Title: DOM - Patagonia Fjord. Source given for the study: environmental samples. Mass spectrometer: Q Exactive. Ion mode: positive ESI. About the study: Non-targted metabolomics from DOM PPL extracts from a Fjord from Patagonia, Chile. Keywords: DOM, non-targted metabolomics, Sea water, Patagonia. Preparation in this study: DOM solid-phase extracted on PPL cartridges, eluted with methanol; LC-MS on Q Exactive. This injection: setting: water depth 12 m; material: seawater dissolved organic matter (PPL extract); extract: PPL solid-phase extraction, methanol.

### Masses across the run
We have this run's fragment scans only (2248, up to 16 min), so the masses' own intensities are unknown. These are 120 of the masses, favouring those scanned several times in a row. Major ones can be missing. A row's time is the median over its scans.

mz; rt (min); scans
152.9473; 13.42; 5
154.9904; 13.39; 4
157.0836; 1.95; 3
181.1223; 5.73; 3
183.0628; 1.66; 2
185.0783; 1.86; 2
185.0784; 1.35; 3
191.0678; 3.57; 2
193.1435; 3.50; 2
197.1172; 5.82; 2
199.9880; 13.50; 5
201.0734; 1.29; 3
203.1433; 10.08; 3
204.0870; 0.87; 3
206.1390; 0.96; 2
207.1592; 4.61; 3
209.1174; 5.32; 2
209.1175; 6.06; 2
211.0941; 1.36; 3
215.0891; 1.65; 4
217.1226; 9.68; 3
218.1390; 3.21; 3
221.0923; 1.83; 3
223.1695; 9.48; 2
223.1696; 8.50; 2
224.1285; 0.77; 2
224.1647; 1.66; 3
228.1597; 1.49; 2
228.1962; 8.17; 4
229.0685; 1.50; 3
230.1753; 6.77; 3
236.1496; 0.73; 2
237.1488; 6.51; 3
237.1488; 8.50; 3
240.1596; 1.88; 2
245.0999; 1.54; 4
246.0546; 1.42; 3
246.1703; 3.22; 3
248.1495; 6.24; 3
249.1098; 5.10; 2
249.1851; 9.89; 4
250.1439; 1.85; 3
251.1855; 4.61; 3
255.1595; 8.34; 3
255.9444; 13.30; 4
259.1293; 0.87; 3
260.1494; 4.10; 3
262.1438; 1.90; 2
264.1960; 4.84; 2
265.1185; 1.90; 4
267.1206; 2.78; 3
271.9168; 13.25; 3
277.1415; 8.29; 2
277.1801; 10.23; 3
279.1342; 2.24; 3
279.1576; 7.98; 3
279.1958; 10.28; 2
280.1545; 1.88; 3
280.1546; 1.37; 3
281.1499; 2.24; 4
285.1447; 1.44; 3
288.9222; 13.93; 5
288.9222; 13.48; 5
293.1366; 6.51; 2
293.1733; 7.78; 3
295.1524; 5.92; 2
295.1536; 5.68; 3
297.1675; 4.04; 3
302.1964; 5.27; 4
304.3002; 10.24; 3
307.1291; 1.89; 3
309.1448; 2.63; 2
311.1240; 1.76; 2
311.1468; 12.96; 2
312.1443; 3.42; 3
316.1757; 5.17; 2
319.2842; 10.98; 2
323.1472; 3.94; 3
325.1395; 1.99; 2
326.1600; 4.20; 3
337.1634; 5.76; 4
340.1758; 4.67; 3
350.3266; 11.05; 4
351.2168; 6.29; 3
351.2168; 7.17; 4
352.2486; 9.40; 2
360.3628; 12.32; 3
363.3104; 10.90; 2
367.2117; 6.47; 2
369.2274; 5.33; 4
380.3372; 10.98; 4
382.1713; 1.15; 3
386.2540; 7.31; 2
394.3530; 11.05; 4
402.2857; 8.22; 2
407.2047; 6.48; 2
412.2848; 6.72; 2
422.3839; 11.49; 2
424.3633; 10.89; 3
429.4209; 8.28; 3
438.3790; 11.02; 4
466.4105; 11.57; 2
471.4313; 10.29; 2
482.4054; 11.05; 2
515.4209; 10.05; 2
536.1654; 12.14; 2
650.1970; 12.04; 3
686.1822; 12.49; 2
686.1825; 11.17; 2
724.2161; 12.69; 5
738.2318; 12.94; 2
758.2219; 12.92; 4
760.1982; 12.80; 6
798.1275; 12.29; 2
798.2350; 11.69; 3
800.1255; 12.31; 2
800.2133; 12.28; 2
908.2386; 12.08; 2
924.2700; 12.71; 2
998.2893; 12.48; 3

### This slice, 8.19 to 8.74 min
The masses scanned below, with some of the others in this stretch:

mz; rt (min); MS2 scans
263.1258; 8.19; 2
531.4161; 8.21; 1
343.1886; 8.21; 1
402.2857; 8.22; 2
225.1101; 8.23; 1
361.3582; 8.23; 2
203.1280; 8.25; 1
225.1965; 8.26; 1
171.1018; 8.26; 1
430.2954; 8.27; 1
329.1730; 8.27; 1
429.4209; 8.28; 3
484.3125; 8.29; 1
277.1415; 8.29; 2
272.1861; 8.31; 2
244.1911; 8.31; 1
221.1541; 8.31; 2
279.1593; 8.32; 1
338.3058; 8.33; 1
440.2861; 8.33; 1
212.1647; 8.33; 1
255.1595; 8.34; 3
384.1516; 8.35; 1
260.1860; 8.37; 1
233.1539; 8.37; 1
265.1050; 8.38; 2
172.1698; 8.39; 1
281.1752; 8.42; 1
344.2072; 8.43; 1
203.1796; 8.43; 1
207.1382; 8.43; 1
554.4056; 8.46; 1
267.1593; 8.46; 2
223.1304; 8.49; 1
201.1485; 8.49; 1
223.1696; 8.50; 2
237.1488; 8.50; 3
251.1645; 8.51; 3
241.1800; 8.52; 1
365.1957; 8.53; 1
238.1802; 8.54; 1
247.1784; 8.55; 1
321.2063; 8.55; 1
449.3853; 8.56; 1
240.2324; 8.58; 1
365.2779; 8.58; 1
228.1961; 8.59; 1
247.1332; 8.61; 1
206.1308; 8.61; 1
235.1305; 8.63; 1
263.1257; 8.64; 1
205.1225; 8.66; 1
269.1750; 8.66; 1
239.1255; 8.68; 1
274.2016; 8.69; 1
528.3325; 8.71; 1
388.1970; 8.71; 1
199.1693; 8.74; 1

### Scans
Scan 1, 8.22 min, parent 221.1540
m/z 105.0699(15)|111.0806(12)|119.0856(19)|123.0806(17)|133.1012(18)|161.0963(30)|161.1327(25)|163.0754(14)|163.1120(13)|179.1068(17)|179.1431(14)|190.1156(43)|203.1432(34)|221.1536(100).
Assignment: The ion is C14H21O2+.
Peaks: 105.0699 = C8H9+ loss of C6H12O2 | 111.0806 = C7H11O+ loss of C7H10O | 119.0856 = C9H11+ loss of C5H10O2 | 133.1012 = C10H13+ loss of C4H8O2 | 161.0963 = C11H13O+ loss of C3H8O | 161.1327 = C12H17+ loss of C2H4O2 | 163.0754 = C10H11O2+ loss of C4H10 | 163.1120 = C11H15O+ loss of C3H6O | 179.1068 = C11H15O2+ loss of C3H6 | 179.1431 = C12H19O+ loss of C2H2O | 203.1432 = C14H19O+ loss of H2O | 221.1536 = C14H21O2+ (precursor)

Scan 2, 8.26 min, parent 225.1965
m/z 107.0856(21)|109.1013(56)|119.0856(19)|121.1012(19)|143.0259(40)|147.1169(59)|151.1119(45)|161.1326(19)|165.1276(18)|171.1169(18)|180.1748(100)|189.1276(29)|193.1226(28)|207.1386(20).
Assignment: The ion is C13H25N2O+. A better scan would help confirm this.
Peaks: 107.0856 = C8H11+ loss of C5H14N2O | 109.1013 = C8H13+ loss of C5H12N2O | 119.0856 = C9H11+ | 147.1169 = C11H15+ | 151.1119 = C10H15O+ loss of C3H10N2 | 161.1326 = C12H17+ | 165.1276 = C11H17O+ loss of C2H8N2 | 180.1748 = C12H22N+ loss of CH3NO

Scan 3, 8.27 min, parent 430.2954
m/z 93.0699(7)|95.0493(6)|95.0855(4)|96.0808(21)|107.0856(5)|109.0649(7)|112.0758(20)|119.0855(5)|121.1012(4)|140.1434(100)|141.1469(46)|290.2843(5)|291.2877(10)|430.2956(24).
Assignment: The ion is C26H40NO4+.
Peaks: 93.0699 = C7H9+ | 95.0493 = C6H7O+ | 95.0855 = C7H11+ | 96.0808 = C6H10N+ | 107.0856 = C8H11+ | 109.0649 = C7H9O+ | 112.0758 = C6H10NO+ | 119.0855 = C9H11+ | 140.1434 = C9H18N+ | 290.2843 = C20H36N+ loss of C6H4O4 | 430.2956 = C26H40NO4+ (precursor)

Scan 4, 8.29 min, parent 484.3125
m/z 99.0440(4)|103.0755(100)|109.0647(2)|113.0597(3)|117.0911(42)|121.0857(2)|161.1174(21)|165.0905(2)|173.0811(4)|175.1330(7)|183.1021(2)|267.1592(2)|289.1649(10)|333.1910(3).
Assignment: Ion C22H46NO10+, likely [M+NH4]+ of C22H42O10; structure open.
Peaks: 99.0440 = C5H7O2+ | 103.0755 = C5H11O2+ | 117.0911 = C6H13O2+ | 161.1174 = C8H17O3+ | 175.1330 = C9H19O3+

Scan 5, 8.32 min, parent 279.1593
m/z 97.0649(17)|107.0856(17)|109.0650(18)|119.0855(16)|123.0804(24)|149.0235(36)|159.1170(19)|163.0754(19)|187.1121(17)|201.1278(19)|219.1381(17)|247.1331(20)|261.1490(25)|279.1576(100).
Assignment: The ion is C16H23O4+.
Peaks: 97.0649 = C6H9O+ loss of C10H14O3 | 107.0856 = C8H11+ loss of C8H12O4 | 109.0650 = C7H9O+ loss of C9H14O3 | 119.0855 = C9H11+ loss of C7H12O4 | 149.0235 = C8H5O3+ loss of C8H18O | 159.1170 = C12H15+ loss of C4H8O4 | 163.0754 = C10H11O2+ loss of C6H12O2 | 187.1121 = C13H15O+ loss of C3H8O3 | 201.1278 = C14H17O+ loss of C2H6O3 | 219.1381 = C14H19O2+ loss of C2H4O2 | 247.1331 = C15H19O3+ loss of CH4O | 261.1490 = C16H21O3+ loss of H2O | 279.1576 = C16H23O4+ (precursor)

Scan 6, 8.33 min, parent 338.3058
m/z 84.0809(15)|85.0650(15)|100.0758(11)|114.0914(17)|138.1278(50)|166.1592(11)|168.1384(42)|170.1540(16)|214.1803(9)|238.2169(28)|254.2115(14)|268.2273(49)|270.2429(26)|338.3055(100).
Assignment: The ion is C21H40NO2+.
Peaks: 84.0809 = C5H10N+ | 85.0650 = C5H9O+ | 100.0758 = C5H10NO+ | 114.0914 = C6H12NO+ | 138.1278 = C9H16N+ | 166.1592 = C11H20N+ loss of C10H20O2 | 168.1384 = C10H18NO+ loss of C11H22O | 170.1540 = C10H20NO+ loss of C11H20O | 214.1803 = C12H24NO2+ loss of C9H16 | 238.2169 = C15H28NO+ loss of C6H12O | 254.2115 = C15H28NO2+ loss of C6H12 | 268.2273 = C16H30NO2+ loss of C5H10 | 270.2429 = C16H32NO2+ loss of C5H8 | 338.3055 = C21H40NO2+ (precursor)

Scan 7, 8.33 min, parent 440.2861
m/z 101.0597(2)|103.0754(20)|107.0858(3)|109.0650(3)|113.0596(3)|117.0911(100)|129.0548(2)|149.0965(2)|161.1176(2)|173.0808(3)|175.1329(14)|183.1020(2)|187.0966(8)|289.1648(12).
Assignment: Ion C20H42NO9+, likely [M+NH4]+ of C20H38O9; structure open.
Peaks: 103.0754 = C5H11O2+ | 117.0911 = C6H13O2+ | 175.1329 = C9H19O3+ | 187.0966 = C9H15O4+

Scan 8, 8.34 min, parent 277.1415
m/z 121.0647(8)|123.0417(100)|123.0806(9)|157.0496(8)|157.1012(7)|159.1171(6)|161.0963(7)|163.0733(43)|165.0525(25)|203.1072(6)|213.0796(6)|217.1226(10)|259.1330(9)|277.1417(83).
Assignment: Ion C14H22NaO4+, likely [M+Na]+ of C14H22O4; structure open.
Peaks: 121.0647 = C8H9O+ loss of C6H13NaO3 | 123.0417 = C5H8NaO2+ loss of C9H14O2 | 157.0496 = C7H9O4+ loss of C7H13Na | 157.1012 = C12H13+ | 159.1171 = C12H15+ | 161.0963 = C11H13O+ | 163.0733 = C8H12NaO2+ loss of C6H10O2 | 165.0525 = C7H10NaO3+ loss of C7H12O | 203.1072 = C13H15O2+ | 217.1226 = C14H17O2+ | 277.1417 = C14H22NaO4+ (precursor)

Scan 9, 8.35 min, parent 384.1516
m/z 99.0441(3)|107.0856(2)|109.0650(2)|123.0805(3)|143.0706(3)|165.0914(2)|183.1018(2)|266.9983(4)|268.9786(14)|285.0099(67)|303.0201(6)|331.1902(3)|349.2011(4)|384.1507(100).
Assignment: Likely siloxane background ion.

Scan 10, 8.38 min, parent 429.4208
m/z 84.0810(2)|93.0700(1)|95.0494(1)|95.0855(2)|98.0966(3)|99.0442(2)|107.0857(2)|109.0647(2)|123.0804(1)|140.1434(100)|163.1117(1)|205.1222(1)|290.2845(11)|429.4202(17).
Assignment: Ion C29H53N2+, likely [M+H]+ of C29H52N2; structure open.
Peaks: 140.1434 = C9H18N+ | 290.2845 = C20H36N+ loss of C9H17N | 429.4202 = C29H53N2+ (precursor)

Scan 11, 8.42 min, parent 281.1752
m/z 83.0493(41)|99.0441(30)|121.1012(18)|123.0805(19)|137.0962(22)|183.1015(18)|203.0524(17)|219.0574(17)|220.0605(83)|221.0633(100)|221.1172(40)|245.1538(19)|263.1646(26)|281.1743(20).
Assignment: The ion is C16H25O4+.
Peaks: 83.0493 = C5H7O+ loss of C11H18O3 | 99.0441 = C5H7O2+ loss of C11H18O2 | 137.0962 = C9H13O+ loss of C7H12O3 | 183.1015 = C10H15O3+ loss of C6H10O | 221.1172 = C13H17O3+ loss of C3H8O | 245.1538 = C16H21O2+ loss of 2 H2O | 263.1646 = C16H23O3+ loss of H2O | 281.1743 = C16H25O4+ (precursor)

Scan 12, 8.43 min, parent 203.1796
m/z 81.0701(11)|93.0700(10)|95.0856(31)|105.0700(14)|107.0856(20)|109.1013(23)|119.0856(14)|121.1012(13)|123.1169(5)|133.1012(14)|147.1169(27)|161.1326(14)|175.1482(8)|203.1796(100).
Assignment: The ion is C15H23+.
Peaks: 81.0701 = C6H9+ loss of C9H14 | 93.0700 = C7H9+ loss of C8H14 | 95.0856 = C7H11+ loss of C8H12 | 105.0700 = C8H9+ loss of C7H14 | 107.0856 = C8H11+ loss of C7H12 | 109.1013 = C8H13+ loss of C7H10 | 119.0856 = C9H11+ loss of C6H12 | 123.1169 = C9H15+ loss of C6H8 | 133.1012 = C10H13+ loss of C5H10 | 147.1169 = C11H15+ loss of C4H8 | 161.1326 = C12H17+ loss of C3H6 | 175.1482 = C13H19+ loss of C2H4 | 203.1796 = C15H23+ (precursor)

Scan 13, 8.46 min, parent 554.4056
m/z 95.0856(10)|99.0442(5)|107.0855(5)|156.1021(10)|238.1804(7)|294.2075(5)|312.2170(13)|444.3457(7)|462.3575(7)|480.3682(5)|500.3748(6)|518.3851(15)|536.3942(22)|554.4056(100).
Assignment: Ion C31H56NO7+, likely [M+H]+ of C31H55NO7; structure open.
Peaks: 95.0856 = C7H11+ | 99.0442 = C5H7O2+ | 107.0855 = C8H11+ | 156.1021 = C8H14NO2+ | 238.1804 = C14H24NO2+ | 312.2170 = C17H30NO4+ | 462.3575 = C28H48NO4+ loss of C3H8O3 | 480.3682 = C28H50NO5+ loss of C3H6O2 | 500.3748 = C31H50NO4+ loss of 3 H2O | 518.3851 = C31H52NO5+ loss of 2 H2O | 536.3942 = C31H54NO6+ loss of H2O | 554.4056 = C31H56NO7+ (precursor)

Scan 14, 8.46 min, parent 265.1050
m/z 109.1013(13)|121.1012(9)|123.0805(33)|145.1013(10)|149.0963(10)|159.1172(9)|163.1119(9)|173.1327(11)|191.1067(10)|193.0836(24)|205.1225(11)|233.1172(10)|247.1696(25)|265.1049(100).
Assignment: Ion C12H18NaO5+, likely [M+Na]+ of C12H18O5; structure open.
Peaks: 109.1013 = C8H13+ loss of C4H5NaO5 | 145.1013 = C11H13+ | 149.0963 = C10H13O+ loss of C2H5NaO4 | 163.1119 = C11H15O+ loss of CH3NaO4 | 191.1067 = C12H15O2+ | 193.0836 = C9H14NaO3+ loss of C3H4O2 | 265.1049 = C12H18NaO5+ (precursor)

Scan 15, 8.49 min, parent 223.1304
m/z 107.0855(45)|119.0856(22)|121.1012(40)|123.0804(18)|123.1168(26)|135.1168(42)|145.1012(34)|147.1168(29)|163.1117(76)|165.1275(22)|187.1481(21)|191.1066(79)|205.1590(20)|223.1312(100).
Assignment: Ion formula probably C11H20NaO3+. A better scan would help confirm this.
Peaks: 107.0855 = C8H11+ | 119.0856 = C9H11+ | 123.1168 = C9H15+ loss of C2H5NaO3 | 135.1168 = C10H15+ | 145.1012 = C11H13+ | 147.1168 = C11H15+ | 163.1117 = C11H15O+ | 165.1275 = C11H17O+ | 223.1312 = C11H20NaO3+ (precursor)

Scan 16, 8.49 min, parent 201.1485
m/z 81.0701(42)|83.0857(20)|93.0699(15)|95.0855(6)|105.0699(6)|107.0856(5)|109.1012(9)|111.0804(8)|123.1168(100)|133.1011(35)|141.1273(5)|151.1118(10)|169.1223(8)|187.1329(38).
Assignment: The ion is C11H21O3+.
Peaks: 81.0701 = C6H9+ loss of C5H12O3 | 83.0857 = C6H11+ loss of C5H10O3 | 93.0699 = C7H9+ | 95.0855 = C7H11+ loss of C4H10O3 | 105.0699 = C8H9+ | 107.0856 = C8H11+ | 109.1012 = C8H13+ loss of C3H8O3 | 111.0804 = C7H11O+ loss of C4H10O2 | 123.1168 = C9H15+ loss of C2H6O3 | 133.1011 = C10H13+ | 141.1273 = C9H17O+ loss of C2H4O2 | 151.1118 = C10H15O+ | 169.1223 = C10H17O2+ loss of CH4O | 187.1329 = C10H19O3+ loss of CH2

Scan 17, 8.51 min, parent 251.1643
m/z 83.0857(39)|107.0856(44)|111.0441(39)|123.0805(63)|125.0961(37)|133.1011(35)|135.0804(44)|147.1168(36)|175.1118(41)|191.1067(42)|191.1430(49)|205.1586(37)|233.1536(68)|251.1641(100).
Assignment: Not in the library, but it fragments like 7alpha-Hydroxydehydrocostus lactone (C=C1CCC2(O)C(=C)C(=O)OC2C2C(=C)CCC12) offset by +4.0313 = +H4. So [M+H]+ of C15H22O3. The scaffold is a hypothesis.
Peaks: 83.0857 = C6H11+ loss of C9H12O3 | 107.0856 = C8H11+ loss of C7H12O3 | 111.0441 = C6H7O2+ loss of C9H16O | 125.0961 = C8H13O+ loss of C7H10O2 | 133.1011 = C10H13+ loss of C5H10O3 | 135.0804 = C9H11O+ loss of C6H12O2 | 147.1168 = C11H15+ loss of C4H8O3 | 175.1118 = C12H15O+ loss of C3H8O2 | 191.1430 = C13H19O+ loss of C2H4O2 | 205.1586 = C14H21O+ loss of CH2O2 | 233.1536 = C15H21O2+ loss of H2O | 251.1641 = C15H23O3+ (precursor)

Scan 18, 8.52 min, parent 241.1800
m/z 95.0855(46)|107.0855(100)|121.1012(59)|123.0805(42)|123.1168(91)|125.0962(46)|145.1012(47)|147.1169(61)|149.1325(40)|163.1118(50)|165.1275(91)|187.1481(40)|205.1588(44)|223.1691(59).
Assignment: Ion C14H25O3+, likely [M+H]+ of C14H24O3; structure open.
Peaks: 95.0855 = C7H11+ loss of C7H14O3 | 107.0855 = C8H11+ loss of C6H14O3 | 123.1168 = C9H15+ loss of C5H10O3 | 125.0962 = C8H13O+ loss of C6H12O2 | 145.1012 = C11H13+ | 147.1169 = C11H15+ | 149.1325 = C11H17+ loss of C3H8O3 | 163.1118 = C11H15O+ | 165.1275 = C11H17O+ loss of C3H8O2 | 187.1481 = C14H19+ loss of 3 H2O | 205.1588 = C14H21O+ loss of 2 H2O | 223.1691 = C14H23O2+ loss of H2O

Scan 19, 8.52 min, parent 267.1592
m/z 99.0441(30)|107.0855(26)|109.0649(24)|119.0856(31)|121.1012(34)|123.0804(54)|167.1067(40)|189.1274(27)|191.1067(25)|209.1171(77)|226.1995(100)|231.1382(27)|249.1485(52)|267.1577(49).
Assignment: The ion is C15H23O4+.
Peaks: 99.0441 = C5H7O2+ loss of C10H16O2 | 107.0855 = C8H11+ loss of C7H12O4 | 109.0649 = C7H9O+ loss of C8H14O3 | 119.0856 = C9H11+ loss of C6H12O4 | 167.1067 = C10H15O2+ loss of C5H8O2 | 189.1274 = C13H17O+ loss of C2H6O3 | 191.1067 = C12H15O2+ loss of C3H8O2 | 209.1171 = C12H17O3+ loss of C3H6O | 231.1382 = C15H19O2+ loss of 2 H2O | 249.1485 = C15H21O3+ loss of H2O | 267.1577 = C15H23O4+ (precursor)
Candidates, with the chance of each: Dihydroartemisinin, CC1CCC2C(C)C(O)OC3OC4(C)CCC1C32OO4 as [M+H-H2O]+ 25% | CC1=COC2OC3(C)CCC4C(C)CCC1C24OO3 as [M+H]+ 25% | C=C1C(O)OC2OC3(C)CCC4C(C)CCC1C24O3 as [M+H]+ 4% | none of these 46%

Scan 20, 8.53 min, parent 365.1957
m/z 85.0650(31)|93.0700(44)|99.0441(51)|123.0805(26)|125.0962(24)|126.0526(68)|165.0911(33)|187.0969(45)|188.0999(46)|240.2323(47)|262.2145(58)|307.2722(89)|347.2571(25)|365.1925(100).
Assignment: The ion is C20H29O6+. A better scan would help confirm this.
Peaks: 85.0650 = C5H9O+ | 93.0700 = C7H9+ | 99.0441 = C5H7O2+ | 125.0962 = C8H13O+ | 165.0911 = C10H13O2+ | 187.0969 = C9H15O4+ loss of C11H14O2 | 365.1925 = C20H29O6+ (precursor)

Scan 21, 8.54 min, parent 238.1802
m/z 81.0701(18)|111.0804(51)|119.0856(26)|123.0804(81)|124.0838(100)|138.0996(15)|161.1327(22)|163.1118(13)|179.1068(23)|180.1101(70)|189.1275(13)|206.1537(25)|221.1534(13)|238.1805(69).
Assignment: Ion formula probably C14H24NO2+.
Peaks: 81.0701 = C6H9+ loss of C8H15NO2 | 111.0804 = C7H11O+ loss of C7H13NO | 119.0856 = C9H11+ loss of C5H13NO2 | 161.1327 = C12H17+ loss of C2H7NO2 | 163.1118 = C11H15O+ loss of C3H9NO | 179.1068 = C11H15O2+ loss of C3H9N | 189.1275 = C13H17O+ | 206.1537 = C13H20NO+ loss of CH4O | 221.1534 = C14H21O2+ loss of NH3 | 238.1805 = C14H24NO2+ (precursor)

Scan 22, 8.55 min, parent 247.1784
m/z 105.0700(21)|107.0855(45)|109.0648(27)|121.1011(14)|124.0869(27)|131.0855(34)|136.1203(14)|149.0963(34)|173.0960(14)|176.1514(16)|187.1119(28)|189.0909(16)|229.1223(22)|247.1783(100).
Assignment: Tentatively Dicyclohexylurea, O=C(NC1CCCCC1)NC1CCCCC1 (C13H24N2O, [M+Na]+). This ion alone may not settle the call.
Peaks: 105.0700 = C8H9+ | 107.0855 = C8H11+ loss of C5H13N2NaO | 109.0648 = C7H9O+ loss of C6H15N2Na | 131.0855 = C10H11+ | 149.0963 = C10H13O+ | 247.1783 = C13H24N2NaO+ (precursor)

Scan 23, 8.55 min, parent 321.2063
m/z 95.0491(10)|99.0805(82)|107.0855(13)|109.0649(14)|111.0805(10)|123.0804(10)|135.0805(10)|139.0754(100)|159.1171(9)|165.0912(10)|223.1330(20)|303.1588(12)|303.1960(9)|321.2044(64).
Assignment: Ion C19H29O4+, likely [M+H]+ of C19H28O4; structure open.
Peaks: 95.0491 = C6H7O+ | 99.0805 = C6H11O+ | 107.0855 = C8H11+ | 109.0649 = C7H9O+ | 111.0805 = C7H11O+ | 135.0805 = C9H11O+ loss of C10H18O3 | 139.0754 = C8H11O2+ loss of C11H18O2 | 159.1171 = C12H15+ loss of C7H14O4 | 165.0912 = C10H13O2+ loss of C9H16O2 | 223.1330 = C13H19O3+ loss of C6H10O | 303.1960 = C19H27O3+ loss of H2O | 321.2044 = C19H29O4+ (precursor)

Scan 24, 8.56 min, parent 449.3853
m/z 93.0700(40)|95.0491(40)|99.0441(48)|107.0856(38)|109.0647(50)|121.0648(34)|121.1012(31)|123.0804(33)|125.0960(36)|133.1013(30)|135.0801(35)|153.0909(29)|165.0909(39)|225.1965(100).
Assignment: Elutes with scan 22, and the two masses fit one molecule, C13H24N2O, as [M+Na]+ there and [2M+H]+ here. That would make the ion C26H49N4O2+.
Peaks: 93.0700 = C7H9+ | 95.0491 = C6H7O+ | 99.0441 = C5H7O2+ | 107.0856 = C8H11+ | 109.0647 = C7H9O+ | 121.0648 = C8H9O+ | 125.0960 = C8H13O+ | 133.1013 = C10H13+ | 135.0801 = C9H11O+ | 153.0909 = C9H13O2+ | 165.0909 = C10H13O2+ | 225.1965 = C13H25N2O+

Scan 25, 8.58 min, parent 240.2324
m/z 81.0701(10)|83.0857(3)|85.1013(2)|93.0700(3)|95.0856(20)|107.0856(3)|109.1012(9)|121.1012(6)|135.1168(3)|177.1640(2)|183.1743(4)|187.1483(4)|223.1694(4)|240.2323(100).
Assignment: The ion is C15H30NO+.
Peaks: 81.0701 = C6H9+ loss of C9H21NO | 83.0857 = C6H11+ loss of C9H19NO | 85.1013 = C6H13+ loss of C9H17NO | 93.0700 = C7H9+ | 95.0856 = C7H11+ loss of C8H19NO | 107.0856 = C8H11+ | 109.1012 = C8H13+ loss of C7H17NO | 177.1640 = C13H21+ | 183.1743 = C12H23O+ loss of C3H7N | 240.2323 = C15H30NO+ (precursor)

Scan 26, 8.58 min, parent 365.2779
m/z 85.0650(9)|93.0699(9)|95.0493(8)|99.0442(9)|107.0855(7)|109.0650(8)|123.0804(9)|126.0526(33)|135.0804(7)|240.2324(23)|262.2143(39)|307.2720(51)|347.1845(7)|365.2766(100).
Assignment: Tentatively Lauramidopropyl betaine, CCCCCCCCCCCC(=O)NCCC[N+](C)(C)CC(=O)[O-] or a related isomer (C19H38N2O3, [M+Na]+). A better scan would help confirm this.
Peaks: 85.0650 = C5H9O+ | 93.0699 = C7H9+ | 95.0493 = C6H7O+ | 99.0442 = C5H7O2+ | 107.0855 = C8H11+ | 109.0650 = C7H9O+ | 126.0526 = C4H9NNaO2+ | 135.0804 = C9H11O+ | 240.2324 = C15H30NO+ loss of C4H8NNaO2 | 262.2143 = C15H29NNaO+ loss of C4H9NO2 | 307.2720 = C17H36N2NaO+ loss of C2H2O2 | 365.2766 = C19H38N2NaO3+ (precursor)

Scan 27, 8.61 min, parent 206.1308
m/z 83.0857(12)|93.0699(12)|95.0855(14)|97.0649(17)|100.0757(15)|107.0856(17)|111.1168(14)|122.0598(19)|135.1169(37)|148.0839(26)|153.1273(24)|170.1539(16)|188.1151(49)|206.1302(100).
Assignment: Ion formula probably C10H21ClNO+.
Peaks: 83.0857 = C6H11+ loss of C4H10ClNO | 93.0699 = C7H9+ | 95.0855 = C7H11+ | 97.0649 = C6H9O+ | 100.0757 = C5H10NO+ loss of C5H11Cl | 107.0856 = C8H11+ | 111.1168 = C8H15+ loss of C2H6ClNO | 170.1539 = C10H20NO+ loss of HCl | 206.1302 = C10H21ClNO+ (precursor)

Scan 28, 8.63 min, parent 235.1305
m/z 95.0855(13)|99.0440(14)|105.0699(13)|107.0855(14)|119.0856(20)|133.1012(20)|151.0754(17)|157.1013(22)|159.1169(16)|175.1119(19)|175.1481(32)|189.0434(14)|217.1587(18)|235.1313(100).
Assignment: Ion formula probably C12H20NaO3+.
Peaks: 95.0855 = C7H11+ loss of C5H9NaO3 | 99.0440 = C5H7O2+ loss of C7H13NaO | 105.0699 = C8H9+ | 107.0855 = C8H11+ loss of C4H9NaO3 | 119.0856 = C9H11+ | 133.1012 = C10H13+ | 151.0754 = C9H11O2+ | 157.1013 = C12H13+ | 159.1169 = C12H15+ | 175.1119 = C12H15O+ | 235.1313 = C12H20NaO3+ (precursor)

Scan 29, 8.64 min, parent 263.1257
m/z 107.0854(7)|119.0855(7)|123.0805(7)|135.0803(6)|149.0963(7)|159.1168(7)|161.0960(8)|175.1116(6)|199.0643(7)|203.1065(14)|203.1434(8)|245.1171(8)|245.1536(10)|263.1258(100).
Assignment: Ion C13H20NaO4+, likely [M+Na]+ of C13H20O4; structure open. A better scan would help confirm this.
Peaks: 107.0854 = C8H11+ loss of C5H9NaO4 | 119.0855 = C9H11+ loss of C4H9NaO4 | 135.0803 = C9H11O+ loss of C4H9NaO3 | 149.0963 = C10H13O+ loss of C3H7NaO3 | 159.1168 = C12H15+ | 161.0960 = C11H13O+ | 175.1116 = C12H15O+ | 203.1065 = C13H15O2+ | 263.1258 = C13H20NaO4+ (precursor)

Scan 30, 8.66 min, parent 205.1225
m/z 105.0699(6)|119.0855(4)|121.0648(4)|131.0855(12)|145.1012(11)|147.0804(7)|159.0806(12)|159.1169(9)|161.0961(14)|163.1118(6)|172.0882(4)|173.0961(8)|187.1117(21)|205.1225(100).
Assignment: The ion is C13H17O2+.
Peaks: 105.0699 = C8H9+ loss of C5H8O2 | 119.0855 = C9H11+ loss of C4H6O2 | 121.0648 = C8H9O+ loss of C5H8O | 131.0855 = C10H11+ loss of C3H6O2 | 145.1012 = C11H13+ loss of C2H4O2 | 147.0804 = C10H11O+ loss of C3H6O | 159.0806 = C11H11O+ loss of C2H6O | 159.1169 = C12H15+ loss of CH2O2 | 161.0961 = C11H13O+ loss of C2H4O | 163.1118 = C11H15O+ loss of C2H2O | 172.0882 = C12H12O+• | 173.0961 = C12H13O+ loss of CH4O | 187.1117 = C13H15O+ loss of H2O | 205.1225 = C13H17O2+ (precursor)

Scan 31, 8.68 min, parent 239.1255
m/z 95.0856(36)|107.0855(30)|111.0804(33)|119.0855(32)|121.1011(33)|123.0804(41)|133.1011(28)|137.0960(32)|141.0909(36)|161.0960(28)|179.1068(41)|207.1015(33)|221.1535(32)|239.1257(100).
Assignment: Ion formula probably C11H20NaO4+. The call may need more than this one scan.
Peaks: 95.0856 = C7H11+ loss of C4H9NaO4 | 107.0855 = C8H11+ | 111.0804 = C7H11O+ loss of C4H9NaO3 | 119.0855 = C9H11+ | 133.1011 = C10H13+ | 137.0960 = C9H13O+ | 141.0909 = C8H13O2+ loss of C3H7NaO2 | 161.0960 = C11H13O+ | 179.1068 = C11H15O2+ | 239.1257 = C11H20NaO4+ (precursor)

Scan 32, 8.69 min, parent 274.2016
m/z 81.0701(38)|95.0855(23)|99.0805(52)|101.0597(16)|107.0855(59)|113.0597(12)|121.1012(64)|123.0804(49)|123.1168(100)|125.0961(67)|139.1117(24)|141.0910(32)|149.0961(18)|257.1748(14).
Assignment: The ion is C14H28NO4+.
Peaks: 81.0701 = C6H9+ loss of C8H19NO4 | 95.0855 = C7H11+ loss of C7H17NO4 | 99.0805 = C6H11O+ loss of C8H17NO3 | 101.0597 = C5H9O2+ loss of C9H19NO2 | 107.0855 = C8H11+ | 113.0597 = C6H9O2+ loss of C8H19NO2 | 123.1168 = C9H15+ loss of C5H13NO4 | 125.0961 = C8H13O+ loss of C6H15NO3 | 139.1117 = C9H15O+ loss of C5H13NO3 | 141.0910 = C8H13O2+ loss of C6H15NO2 | 149.0961 = C10H13O+ | 257.1748 = C14H25O4+ loss of NH3

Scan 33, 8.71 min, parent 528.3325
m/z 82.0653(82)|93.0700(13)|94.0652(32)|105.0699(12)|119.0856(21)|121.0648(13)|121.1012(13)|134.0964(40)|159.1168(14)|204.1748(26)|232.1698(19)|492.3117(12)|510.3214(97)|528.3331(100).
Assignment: The ion is C31H46NO6+.
Peaks: 82.0653 = C5H8N+ | 93.0700 = C7H9+ | 94.0652 = C6H8N+ | 105.0699 = C8H9+ | 119.0856 = C9H11+ | 121.0648 = C8H9O+ | 134.0964 = C9H12N+ | 159.1168 = C12H15+ | 204.1748 = C14H22N+ | 232.1698 = C15H22NO+ | 492.3117 = C31H42NO4+ loss of 2 H2O | 510.3214 = C31H44NO5+ loss of H2O | 528.3331 = C31H46NO6+ (precursor)

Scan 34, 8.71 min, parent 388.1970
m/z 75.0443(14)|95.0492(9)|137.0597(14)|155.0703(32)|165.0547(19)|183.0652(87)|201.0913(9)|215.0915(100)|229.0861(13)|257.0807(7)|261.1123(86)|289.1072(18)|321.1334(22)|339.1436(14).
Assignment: Ion C18H30NO8+, likely [M+NH4]+ of C18H26O8; structure open.
Peaks: 75.0443 = C3H7O2+ | 95.0492 = C6H7O+ | 137.0597 = C8H9O2+ | 155.0703 = C8H11O3+ | 165.0547 = C9H9O3+ | 183.0652 = C9H11O4+ | 201.0913 = C13H13O2+ | 215.0915 = C10H15O5+ loss of C8H15NO3 | 257.0807 = C15H13O4+ | 261.1123 = C15H17O4+ | 289.1072 = C16H17O5+ | 321.1334 = C17H21O6+ | 339.1436 = C17H23O7+

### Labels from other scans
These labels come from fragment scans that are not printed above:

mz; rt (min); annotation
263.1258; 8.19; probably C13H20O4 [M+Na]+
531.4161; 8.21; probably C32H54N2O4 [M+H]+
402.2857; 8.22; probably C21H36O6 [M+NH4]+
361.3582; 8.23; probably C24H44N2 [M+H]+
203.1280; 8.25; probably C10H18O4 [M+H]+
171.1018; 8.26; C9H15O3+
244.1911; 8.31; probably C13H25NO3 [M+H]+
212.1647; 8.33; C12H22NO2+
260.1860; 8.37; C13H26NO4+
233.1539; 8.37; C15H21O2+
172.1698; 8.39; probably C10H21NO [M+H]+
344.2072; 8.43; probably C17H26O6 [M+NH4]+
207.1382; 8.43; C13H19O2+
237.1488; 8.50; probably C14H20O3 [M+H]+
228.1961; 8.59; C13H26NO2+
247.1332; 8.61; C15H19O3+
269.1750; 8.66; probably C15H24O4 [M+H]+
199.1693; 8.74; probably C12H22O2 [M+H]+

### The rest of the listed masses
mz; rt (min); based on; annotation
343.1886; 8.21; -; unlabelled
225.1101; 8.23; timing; probably [M+Na]+ of the molecule that gives 203.1280 (C10H18O4)
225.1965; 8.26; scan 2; probably C13H25N2O+
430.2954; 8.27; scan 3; C26H40NO4+
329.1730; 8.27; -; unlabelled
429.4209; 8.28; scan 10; probably C29H52N2 [M+H]+
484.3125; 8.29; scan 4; probably C22H42O10 [M+NH4]+
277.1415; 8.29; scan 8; probably C14H22O4 [M+Na]+
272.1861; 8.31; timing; probably [M+NH4]+ of the molecule that gives 277.1415 (C14H22O4)
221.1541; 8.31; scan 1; C14H21O2+
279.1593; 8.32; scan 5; C16H23O4+
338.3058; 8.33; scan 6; C21H40NO2+
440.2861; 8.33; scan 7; probably C20H38O9 [M+NH4]+
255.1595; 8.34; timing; probably [M+H]+ of the molecule that gives 277.1415 (C14H22O4)
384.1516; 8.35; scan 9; probably a siloxane background ion
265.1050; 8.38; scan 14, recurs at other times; probably C12H18O5 [M+Na]+ (perhaps background, or a peak's tail)
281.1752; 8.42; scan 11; C16H25O4+
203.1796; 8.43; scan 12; C15H23+
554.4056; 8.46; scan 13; probably C31H55NO7 [M+H]+
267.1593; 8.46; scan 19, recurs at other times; C15H23O4+ (perhaps background, or a peak's tail)
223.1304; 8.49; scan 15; tentatively C11H20NaO3+
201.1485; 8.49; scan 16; C11H21O3+
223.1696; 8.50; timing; probably [M+H-H2O]+ of the molecule that gives 241.1800 (C14H24O3)
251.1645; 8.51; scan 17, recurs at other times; probably C15H22O3 [M+H]+ (perhaps background, or a peak's tail)
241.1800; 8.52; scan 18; probably C14H24O3 [M+H]+
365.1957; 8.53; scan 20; probably C20H29O6+
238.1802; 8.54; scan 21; tentatively C14H24NO2+
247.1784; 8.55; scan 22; tentatively Dicyclohexylurea, C13H24N2O [M+Na]+, usually a lab contaminant
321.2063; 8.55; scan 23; probably C19H28O4 [M+H]+
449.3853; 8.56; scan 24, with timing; probably [2M+H]+ of the molecule that gives 247.1784 (tentatively Dicyclohexylurea), usually a lab contaminant
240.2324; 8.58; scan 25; C15H30NO+
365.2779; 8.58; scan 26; tentatively Lauramidopropyl betaine or an isomer, C19H38N2O3 [M+Na]+, usually a lab contaminant
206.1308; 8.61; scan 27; tentatively C10H21ClNO+
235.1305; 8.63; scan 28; tentatively C12H20NaO3+
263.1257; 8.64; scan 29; probably C13H20O4 [M+Na]+
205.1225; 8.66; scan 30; C13H17O2+
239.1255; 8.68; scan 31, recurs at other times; tentatively C11H20NaO4+ (perhaps background, or a peak's tail)
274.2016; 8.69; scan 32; C14H28NO4+
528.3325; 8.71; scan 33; C31H46NO6+
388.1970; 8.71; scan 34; probably C18H26O8 [M+NH4]+

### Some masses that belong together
- At 8.25 min, 2 masses probably come from one molecule, C10H18O4: 203.1280 [M+H]+ and 225.1101 [M+Na]+.
- At 8.29 min, 3 masses probably come from one molecule, C14H22O4: 277.1415 [M+Na]+, 255.1595 [M+H]+ and 272.1861 [M+NH4]+.
- At 8.52 min, 2 masses probably come from one molecule, C14H24O3: 241.1800 [M+H]+ and 223.1696 [M+H-H2O]+.
- At 8.55 min, 2 masses probably come from one molecule, tentatively Dicyclohexylurea (C13H24N2O), usually a lab contaminant: 247.1784 [M+Na]+ and 449.3853 [2M+H]+.